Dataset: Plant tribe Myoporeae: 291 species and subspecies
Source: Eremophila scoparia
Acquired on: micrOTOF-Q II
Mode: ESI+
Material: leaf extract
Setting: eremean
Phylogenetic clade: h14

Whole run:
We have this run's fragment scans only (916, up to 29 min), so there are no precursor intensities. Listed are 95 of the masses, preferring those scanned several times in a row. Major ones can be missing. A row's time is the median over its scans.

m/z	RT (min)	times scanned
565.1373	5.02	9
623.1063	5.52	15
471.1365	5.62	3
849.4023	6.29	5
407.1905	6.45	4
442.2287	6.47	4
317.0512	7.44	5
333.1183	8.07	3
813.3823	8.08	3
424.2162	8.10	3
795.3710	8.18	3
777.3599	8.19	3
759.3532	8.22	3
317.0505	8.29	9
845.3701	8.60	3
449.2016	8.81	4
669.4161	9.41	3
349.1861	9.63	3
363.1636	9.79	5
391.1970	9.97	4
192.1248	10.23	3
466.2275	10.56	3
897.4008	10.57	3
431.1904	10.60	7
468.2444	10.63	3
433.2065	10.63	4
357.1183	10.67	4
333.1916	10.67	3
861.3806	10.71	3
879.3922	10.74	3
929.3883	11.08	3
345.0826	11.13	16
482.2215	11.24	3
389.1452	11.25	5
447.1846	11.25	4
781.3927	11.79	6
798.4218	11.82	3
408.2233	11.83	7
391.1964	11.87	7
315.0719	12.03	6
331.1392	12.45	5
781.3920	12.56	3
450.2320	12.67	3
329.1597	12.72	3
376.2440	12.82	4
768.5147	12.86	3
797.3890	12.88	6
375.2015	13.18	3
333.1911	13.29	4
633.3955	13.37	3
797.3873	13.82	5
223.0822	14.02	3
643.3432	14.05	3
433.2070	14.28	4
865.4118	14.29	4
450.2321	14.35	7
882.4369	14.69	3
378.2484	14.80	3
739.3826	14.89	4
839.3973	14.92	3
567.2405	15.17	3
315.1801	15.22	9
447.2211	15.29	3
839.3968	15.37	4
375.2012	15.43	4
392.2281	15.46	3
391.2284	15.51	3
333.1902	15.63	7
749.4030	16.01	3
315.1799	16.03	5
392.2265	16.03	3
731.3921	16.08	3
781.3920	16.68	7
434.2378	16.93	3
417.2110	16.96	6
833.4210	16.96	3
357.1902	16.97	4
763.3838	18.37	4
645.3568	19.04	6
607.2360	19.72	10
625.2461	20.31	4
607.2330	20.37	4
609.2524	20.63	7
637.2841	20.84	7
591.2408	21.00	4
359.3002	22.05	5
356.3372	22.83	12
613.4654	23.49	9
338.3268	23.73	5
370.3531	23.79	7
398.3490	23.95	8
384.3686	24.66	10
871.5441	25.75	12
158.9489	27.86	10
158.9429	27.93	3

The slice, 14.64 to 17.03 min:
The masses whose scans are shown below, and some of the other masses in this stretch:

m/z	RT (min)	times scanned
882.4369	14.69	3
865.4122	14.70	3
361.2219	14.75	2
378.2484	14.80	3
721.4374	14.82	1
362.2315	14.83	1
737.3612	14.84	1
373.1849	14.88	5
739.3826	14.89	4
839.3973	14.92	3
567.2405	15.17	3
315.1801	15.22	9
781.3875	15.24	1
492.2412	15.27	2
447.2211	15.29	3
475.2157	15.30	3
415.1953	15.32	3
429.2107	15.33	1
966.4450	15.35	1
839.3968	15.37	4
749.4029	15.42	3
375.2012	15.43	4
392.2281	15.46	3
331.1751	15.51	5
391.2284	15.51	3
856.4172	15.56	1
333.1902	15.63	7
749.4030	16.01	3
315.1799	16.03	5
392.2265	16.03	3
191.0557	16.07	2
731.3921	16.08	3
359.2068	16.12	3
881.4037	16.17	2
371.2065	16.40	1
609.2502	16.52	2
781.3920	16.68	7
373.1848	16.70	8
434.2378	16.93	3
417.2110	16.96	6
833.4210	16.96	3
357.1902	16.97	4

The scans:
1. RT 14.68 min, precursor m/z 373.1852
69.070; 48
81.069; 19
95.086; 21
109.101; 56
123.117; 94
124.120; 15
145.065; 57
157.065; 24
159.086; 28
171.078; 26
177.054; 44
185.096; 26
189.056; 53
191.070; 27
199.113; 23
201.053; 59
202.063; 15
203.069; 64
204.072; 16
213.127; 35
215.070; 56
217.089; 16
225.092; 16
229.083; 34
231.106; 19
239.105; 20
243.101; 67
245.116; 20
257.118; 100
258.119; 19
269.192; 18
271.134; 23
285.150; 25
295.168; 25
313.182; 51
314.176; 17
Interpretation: Probably not a sample metabolite as such: calcium adduct ion, CaC17H33O6+.

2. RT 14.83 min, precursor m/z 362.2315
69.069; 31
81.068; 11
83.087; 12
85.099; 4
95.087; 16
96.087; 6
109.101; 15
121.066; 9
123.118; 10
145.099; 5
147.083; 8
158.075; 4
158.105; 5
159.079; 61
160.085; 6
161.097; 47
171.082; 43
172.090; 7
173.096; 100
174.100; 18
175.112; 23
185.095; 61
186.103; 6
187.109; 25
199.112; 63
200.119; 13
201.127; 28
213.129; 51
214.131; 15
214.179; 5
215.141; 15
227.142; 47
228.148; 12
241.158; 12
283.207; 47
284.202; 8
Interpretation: Ion formula probably C21H32NO4+.
Peak assignments:
- 284.202 = C19H26NO+ (loss of C2H6O3)
- 283.207 = C20H27O+ (loss of CH5NO3)
- 241.158 = C17H21O+
- 227.142 = C16H19O+
- 215.141 = C15H19O+
- 214.179 = C12H24NO2+
- 213.129 = C15H17O+
- 201.127 = C14H17O+
- 199.112 = C14H15O+
- 185.095 = C13H13O+
- 175.112 = C12H15O+
- 173.096 = C12H13O+
- 171.082 = C12H11O+
- 161.097 = C11H13O+
- 159.079 = C11H11O+
- 123.118 = C9H15+
- 121.066 = C8H9O+
- 109.101 = C8H13+
- 95.087 = C7H11+
- 81.068 = C6H9+
- 69.069 = C5H9+

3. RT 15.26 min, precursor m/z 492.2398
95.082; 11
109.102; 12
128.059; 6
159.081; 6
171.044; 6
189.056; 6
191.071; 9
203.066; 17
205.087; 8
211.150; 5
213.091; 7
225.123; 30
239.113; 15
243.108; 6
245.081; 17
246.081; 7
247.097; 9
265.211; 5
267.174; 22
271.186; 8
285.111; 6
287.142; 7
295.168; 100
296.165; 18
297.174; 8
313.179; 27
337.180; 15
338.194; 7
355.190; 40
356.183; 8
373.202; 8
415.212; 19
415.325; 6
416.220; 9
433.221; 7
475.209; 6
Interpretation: Ion formula probably C29H34NO6+.
Peak assignments:
- 475.209 = C29H31O6+ (loss of NH3)
- 416.220 = C27H30NO3+ (loss of C2H4O3)
- 415.212 = C24H31O6+ (loss of C5H3N)
- 373.202 = C22H29O5+
- 356.183 = C21H26NO4+
- 355.190 = C22H27O4+
- 338.194 = C18H28NO5+
- 337.180 = C22H25O3+
- 313.179 = C20H25O3+
- 296.165 = C19H22NO2+
- 295.168 = C20H23O2+
- 287.142 = C21H19O+
- 285.111 = C17H17O4+
- 267.174 = C19H23O+
- 247.097 = C14H15O4+
- 245.081 = C14H13O4+
- 213.091 = C14H13O2+
- 211.150 = C16H19+
- 205.087 = C12H13O3+
- 191.071 = C11H11O3+
- 189.056 = C11H9O3+
- 171.044 = C11H7O2+
- 159.081 = C11H11O+
- 109.102 = C8H13+

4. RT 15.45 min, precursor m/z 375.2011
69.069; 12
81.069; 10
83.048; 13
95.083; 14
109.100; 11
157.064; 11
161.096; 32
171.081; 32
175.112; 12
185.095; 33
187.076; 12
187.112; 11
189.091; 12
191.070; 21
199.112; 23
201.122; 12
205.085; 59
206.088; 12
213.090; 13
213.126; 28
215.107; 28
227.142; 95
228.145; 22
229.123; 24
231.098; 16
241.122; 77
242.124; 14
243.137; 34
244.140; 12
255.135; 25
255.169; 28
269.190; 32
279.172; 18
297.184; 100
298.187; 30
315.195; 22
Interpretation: Ion formula probably C18H31O8+. The call may need more than this one scan.
Peak assignments:
- 255.135 = C17H19O2+
- 243.137 = C16H19O2+
- 241.122 = C16H17O2+
- 229.123 = C15H17O2+
- 227.142 = C16H19O+
- 213.126 = C15H17O+
- 205.085 = C12H13O3+
- 199.112 = C14H15O+
- 191.070 = C11H11O3+
- 189.091 = C12H13O2+
- 187.112 = C13H15O+
- 187.076 = C12H11O2+
- 185.095 = C13H13O+
- 175.112 = C12H15O+
- 171.081 = C12H11O+
- 161.096 = C11H13O+
- 157.064 = C11H9O+
- 109.100 = C8H13+
- 83.048 = C5H7O+
- 81.069 = C6H9+
- 69.069 = C5H9+

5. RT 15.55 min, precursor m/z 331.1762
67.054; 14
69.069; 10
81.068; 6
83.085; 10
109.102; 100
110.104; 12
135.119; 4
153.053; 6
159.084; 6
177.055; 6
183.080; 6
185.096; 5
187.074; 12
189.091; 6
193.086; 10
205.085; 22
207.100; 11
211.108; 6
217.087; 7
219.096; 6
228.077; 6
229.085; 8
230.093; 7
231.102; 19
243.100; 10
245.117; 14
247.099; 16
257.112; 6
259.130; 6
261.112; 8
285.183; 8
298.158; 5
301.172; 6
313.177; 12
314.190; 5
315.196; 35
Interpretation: Reads as metal adduct ion.

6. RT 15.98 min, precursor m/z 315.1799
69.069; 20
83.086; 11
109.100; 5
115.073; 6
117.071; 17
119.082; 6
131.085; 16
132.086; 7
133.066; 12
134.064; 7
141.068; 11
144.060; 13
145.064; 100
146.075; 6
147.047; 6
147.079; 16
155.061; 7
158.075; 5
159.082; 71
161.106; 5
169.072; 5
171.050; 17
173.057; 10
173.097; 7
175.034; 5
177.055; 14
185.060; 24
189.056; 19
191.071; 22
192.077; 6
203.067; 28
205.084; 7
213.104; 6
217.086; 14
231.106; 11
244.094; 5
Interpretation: Probably not a sample metabolite as such: calcium adduct ion, CaC15H31O4+.

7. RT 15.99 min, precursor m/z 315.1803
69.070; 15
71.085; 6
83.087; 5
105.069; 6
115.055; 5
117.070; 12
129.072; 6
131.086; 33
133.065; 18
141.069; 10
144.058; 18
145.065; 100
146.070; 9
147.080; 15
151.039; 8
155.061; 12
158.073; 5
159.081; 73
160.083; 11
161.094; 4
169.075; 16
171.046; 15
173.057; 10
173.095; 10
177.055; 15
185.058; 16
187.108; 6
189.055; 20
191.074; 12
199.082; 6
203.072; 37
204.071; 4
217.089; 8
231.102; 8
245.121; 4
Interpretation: Probably not a sample metabolite as such: calcium adduct ion, CaC15H31O4+.

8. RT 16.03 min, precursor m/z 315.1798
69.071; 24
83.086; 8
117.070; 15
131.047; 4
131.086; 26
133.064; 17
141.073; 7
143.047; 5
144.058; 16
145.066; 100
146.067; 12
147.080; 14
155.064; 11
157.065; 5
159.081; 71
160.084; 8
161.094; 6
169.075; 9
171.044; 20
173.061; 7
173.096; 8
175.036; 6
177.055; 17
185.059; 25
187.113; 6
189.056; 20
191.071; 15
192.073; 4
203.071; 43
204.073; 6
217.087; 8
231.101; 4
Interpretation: Probably not a sample metabolite as such: calcium adduct ion, CaC15H31O4+.

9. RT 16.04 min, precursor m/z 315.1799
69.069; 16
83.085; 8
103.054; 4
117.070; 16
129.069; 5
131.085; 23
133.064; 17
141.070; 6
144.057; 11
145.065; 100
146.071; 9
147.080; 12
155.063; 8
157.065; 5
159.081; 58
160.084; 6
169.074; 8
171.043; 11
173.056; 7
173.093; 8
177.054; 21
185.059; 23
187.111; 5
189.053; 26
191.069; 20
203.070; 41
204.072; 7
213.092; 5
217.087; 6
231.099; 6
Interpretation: Probably not a sample metabolite as such: calcium adduct ion, CaC15H31O4+.

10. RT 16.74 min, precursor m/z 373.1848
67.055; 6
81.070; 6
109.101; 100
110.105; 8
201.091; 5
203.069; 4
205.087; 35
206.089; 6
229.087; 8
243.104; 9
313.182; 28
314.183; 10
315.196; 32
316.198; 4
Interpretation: Ion formula probably C18H29O8+. The call may need more than this one scan.
Peak assignments:
- 243.104 = C15H15O3+
- 205.087 = C12H13O3+
- 203.069 = C12H11O3+
- 201.091 = C13H13O2+
- 109.101 = C8H13+
- 81.070 = C6H9+
- 67.055 = C5H7+

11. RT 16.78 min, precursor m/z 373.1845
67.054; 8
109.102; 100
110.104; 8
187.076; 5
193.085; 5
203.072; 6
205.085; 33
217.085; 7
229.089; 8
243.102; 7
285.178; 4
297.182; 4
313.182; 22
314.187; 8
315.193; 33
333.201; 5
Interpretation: Ion formula probably C18H29O8+. The call may need more than this one scan.
Peak assignments:
- 243.102 = C15H15O3+
- 205.085 = C12H13O3+
- 203.072 = C12H11O3+
- 193.085 = C11H13O3+
- 187.076 = C12H11O2+
- 109.102 = C8H13+
- 67.054 = C5H7+

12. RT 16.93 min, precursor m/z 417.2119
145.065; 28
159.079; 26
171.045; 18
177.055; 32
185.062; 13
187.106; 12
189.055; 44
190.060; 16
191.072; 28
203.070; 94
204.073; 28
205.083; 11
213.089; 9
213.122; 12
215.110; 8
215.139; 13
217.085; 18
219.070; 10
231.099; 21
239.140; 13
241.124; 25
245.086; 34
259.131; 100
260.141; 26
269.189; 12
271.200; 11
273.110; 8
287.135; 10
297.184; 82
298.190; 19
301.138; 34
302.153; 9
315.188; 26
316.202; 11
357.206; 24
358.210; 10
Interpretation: Probably not a sample metabolite as such: calcium adduct ion, CaC17H38O7Na+.

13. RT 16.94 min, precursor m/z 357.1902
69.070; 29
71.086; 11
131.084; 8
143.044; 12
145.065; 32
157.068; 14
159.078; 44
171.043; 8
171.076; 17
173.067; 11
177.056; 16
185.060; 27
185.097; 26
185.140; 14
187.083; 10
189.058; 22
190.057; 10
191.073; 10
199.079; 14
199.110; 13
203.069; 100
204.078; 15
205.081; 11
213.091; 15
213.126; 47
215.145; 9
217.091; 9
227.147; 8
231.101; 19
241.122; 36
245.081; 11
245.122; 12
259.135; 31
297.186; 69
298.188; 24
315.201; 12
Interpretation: Probably not a sample metabolite as such: calcium adduct ion, CaC15H34O5Na+.

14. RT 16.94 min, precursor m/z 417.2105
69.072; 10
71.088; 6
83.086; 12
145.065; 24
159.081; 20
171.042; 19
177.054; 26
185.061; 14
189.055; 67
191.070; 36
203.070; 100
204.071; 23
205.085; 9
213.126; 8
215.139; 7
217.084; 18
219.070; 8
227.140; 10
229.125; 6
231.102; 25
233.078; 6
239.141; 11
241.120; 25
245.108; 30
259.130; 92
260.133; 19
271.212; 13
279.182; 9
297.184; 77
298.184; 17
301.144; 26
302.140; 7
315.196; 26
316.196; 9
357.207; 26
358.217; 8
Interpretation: Probably not a sample metabolite as such: calcium adduct ion, CaC17H38O7Na+.

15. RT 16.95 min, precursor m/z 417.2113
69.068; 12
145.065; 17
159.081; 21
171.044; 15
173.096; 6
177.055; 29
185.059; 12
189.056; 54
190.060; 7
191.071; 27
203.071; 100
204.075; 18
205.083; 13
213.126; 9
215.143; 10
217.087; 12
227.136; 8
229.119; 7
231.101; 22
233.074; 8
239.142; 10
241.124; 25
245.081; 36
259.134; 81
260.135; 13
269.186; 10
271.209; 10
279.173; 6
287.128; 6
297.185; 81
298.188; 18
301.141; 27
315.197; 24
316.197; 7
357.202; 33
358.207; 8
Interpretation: Probably not a sample metabolite as such: calcium adduct ion, CaC17H38O7Na+.

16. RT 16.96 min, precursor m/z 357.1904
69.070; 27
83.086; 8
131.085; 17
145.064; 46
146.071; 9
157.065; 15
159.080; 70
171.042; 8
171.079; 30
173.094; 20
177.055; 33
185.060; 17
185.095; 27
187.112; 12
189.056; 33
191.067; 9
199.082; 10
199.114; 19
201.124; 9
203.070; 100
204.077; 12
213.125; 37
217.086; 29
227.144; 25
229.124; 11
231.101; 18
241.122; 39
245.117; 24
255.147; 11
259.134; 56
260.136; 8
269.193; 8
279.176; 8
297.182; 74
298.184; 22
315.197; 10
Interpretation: Probably not a sample metabolite as such: calcium adduct ion, CaC15H34O5Na+.

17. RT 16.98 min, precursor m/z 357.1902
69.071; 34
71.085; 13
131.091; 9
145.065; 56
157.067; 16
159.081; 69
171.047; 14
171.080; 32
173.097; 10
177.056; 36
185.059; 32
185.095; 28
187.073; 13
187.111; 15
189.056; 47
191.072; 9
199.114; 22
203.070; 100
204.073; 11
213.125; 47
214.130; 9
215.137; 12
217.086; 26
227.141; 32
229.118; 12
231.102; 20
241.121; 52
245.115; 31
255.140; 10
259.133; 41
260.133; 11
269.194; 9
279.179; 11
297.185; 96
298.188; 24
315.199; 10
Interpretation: Probably not a sample metabolite as such: calcium adduct ion, CaC15H34O5Na+.

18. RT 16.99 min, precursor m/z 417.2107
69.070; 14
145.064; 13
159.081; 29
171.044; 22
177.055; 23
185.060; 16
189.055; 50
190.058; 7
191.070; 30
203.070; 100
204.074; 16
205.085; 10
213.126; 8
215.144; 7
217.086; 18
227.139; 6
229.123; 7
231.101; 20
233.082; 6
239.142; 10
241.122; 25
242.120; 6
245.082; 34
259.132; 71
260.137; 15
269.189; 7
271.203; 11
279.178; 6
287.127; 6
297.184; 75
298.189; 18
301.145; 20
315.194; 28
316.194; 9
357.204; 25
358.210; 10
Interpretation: Probably not a sample metabolite as such: calcium adduct ion, CaC17H38O7Na+.

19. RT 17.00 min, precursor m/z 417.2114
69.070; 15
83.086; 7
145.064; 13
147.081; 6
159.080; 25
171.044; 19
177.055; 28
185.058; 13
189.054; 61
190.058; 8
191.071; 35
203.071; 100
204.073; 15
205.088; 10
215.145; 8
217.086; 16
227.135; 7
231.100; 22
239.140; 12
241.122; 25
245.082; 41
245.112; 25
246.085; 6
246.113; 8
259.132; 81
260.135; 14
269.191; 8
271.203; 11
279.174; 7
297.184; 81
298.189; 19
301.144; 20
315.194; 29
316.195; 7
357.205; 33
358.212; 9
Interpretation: Probably not a sample metabolite as such: calcium adduct ion, CaC17H38O7Na+.

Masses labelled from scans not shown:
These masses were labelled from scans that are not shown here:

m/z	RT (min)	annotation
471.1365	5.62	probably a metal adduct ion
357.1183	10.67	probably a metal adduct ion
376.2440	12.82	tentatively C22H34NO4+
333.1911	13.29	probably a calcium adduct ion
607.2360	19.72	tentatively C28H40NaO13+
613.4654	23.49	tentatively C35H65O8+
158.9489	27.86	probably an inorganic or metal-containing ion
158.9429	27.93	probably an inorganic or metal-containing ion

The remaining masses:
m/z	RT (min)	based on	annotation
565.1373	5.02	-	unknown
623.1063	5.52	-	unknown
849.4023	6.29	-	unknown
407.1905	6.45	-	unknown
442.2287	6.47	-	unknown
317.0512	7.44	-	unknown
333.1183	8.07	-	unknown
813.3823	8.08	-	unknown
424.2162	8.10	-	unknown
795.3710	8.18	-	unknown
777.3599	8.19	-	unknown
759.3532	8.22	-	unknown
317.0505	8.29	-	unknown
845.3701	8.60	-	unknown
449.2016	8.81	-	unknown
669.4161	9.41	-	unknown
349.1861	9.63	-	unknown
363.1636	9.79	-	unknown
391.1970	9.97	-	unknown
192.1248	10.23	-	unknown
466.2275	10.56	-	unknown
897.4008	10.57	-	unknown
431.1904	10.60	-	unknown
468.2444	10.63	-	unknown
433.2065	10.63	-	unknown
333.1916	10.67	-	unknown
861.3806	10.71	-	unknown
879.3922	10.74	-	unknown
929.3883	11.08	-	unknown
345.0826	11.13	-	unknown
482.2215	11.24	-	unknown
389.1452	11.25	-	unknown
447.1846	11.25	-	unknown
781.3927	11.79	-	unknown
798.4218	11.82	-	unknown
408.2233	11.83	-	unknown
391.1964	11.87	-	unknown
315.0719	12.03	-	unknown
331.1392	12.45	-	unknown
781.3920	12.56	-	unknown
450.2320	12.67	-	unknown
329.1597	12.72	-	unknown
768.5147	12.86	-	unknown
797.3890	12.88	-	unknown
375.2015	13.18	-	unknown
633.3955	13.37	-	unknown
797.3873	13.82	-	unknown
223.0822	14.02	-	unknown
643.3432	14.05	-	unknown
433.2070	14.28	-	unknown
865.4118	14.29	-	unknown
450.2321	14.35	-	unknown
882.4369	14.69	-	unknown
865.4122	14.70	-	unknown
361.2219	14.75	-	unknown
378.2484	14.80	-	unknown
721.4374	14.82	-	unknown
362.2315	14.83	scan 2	tentatively C21H32NO4+
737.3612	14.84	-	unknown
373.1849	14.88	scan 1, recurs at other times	probably a calcium adduct ion (perhaps background, or a peak's tail)
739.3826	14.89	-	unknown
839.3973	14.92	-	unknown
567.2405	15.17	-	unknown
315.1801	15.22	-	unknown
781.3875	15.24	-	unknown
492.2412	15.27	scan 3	tentatively C29H34NO6+
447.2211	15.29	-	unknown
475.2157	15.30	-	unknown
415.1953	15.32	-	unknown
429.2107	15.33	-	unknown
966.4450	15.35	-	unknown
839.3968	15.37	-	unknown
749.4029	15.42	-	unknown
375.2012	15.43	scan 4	tentatively C18H31O8+
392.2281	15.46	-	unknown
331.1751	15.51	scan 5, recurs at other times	probably a metal adduct ion (perhaps background, or a peak's tail)
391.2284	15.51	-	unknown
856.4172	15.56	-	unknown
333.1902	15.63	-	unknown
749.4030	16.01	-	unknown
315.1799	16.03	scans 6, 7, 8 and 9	probably a calcium adduct ion
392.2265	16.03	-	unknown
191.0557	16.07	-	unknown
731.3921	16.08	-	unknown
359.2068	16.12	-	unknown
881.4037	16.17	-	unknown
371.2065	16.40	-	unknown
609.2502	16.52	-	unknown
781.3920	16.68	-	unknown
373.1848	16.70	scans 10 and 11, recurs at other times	tentatively C18H29O8+ (perhaps background, or a peak's tail)
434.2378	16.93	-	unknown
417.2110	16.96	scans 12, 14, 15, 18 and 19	probably a calcium adduct ion
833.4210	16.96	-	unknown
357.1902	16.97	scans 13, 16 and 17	probably a calcium adduct ion
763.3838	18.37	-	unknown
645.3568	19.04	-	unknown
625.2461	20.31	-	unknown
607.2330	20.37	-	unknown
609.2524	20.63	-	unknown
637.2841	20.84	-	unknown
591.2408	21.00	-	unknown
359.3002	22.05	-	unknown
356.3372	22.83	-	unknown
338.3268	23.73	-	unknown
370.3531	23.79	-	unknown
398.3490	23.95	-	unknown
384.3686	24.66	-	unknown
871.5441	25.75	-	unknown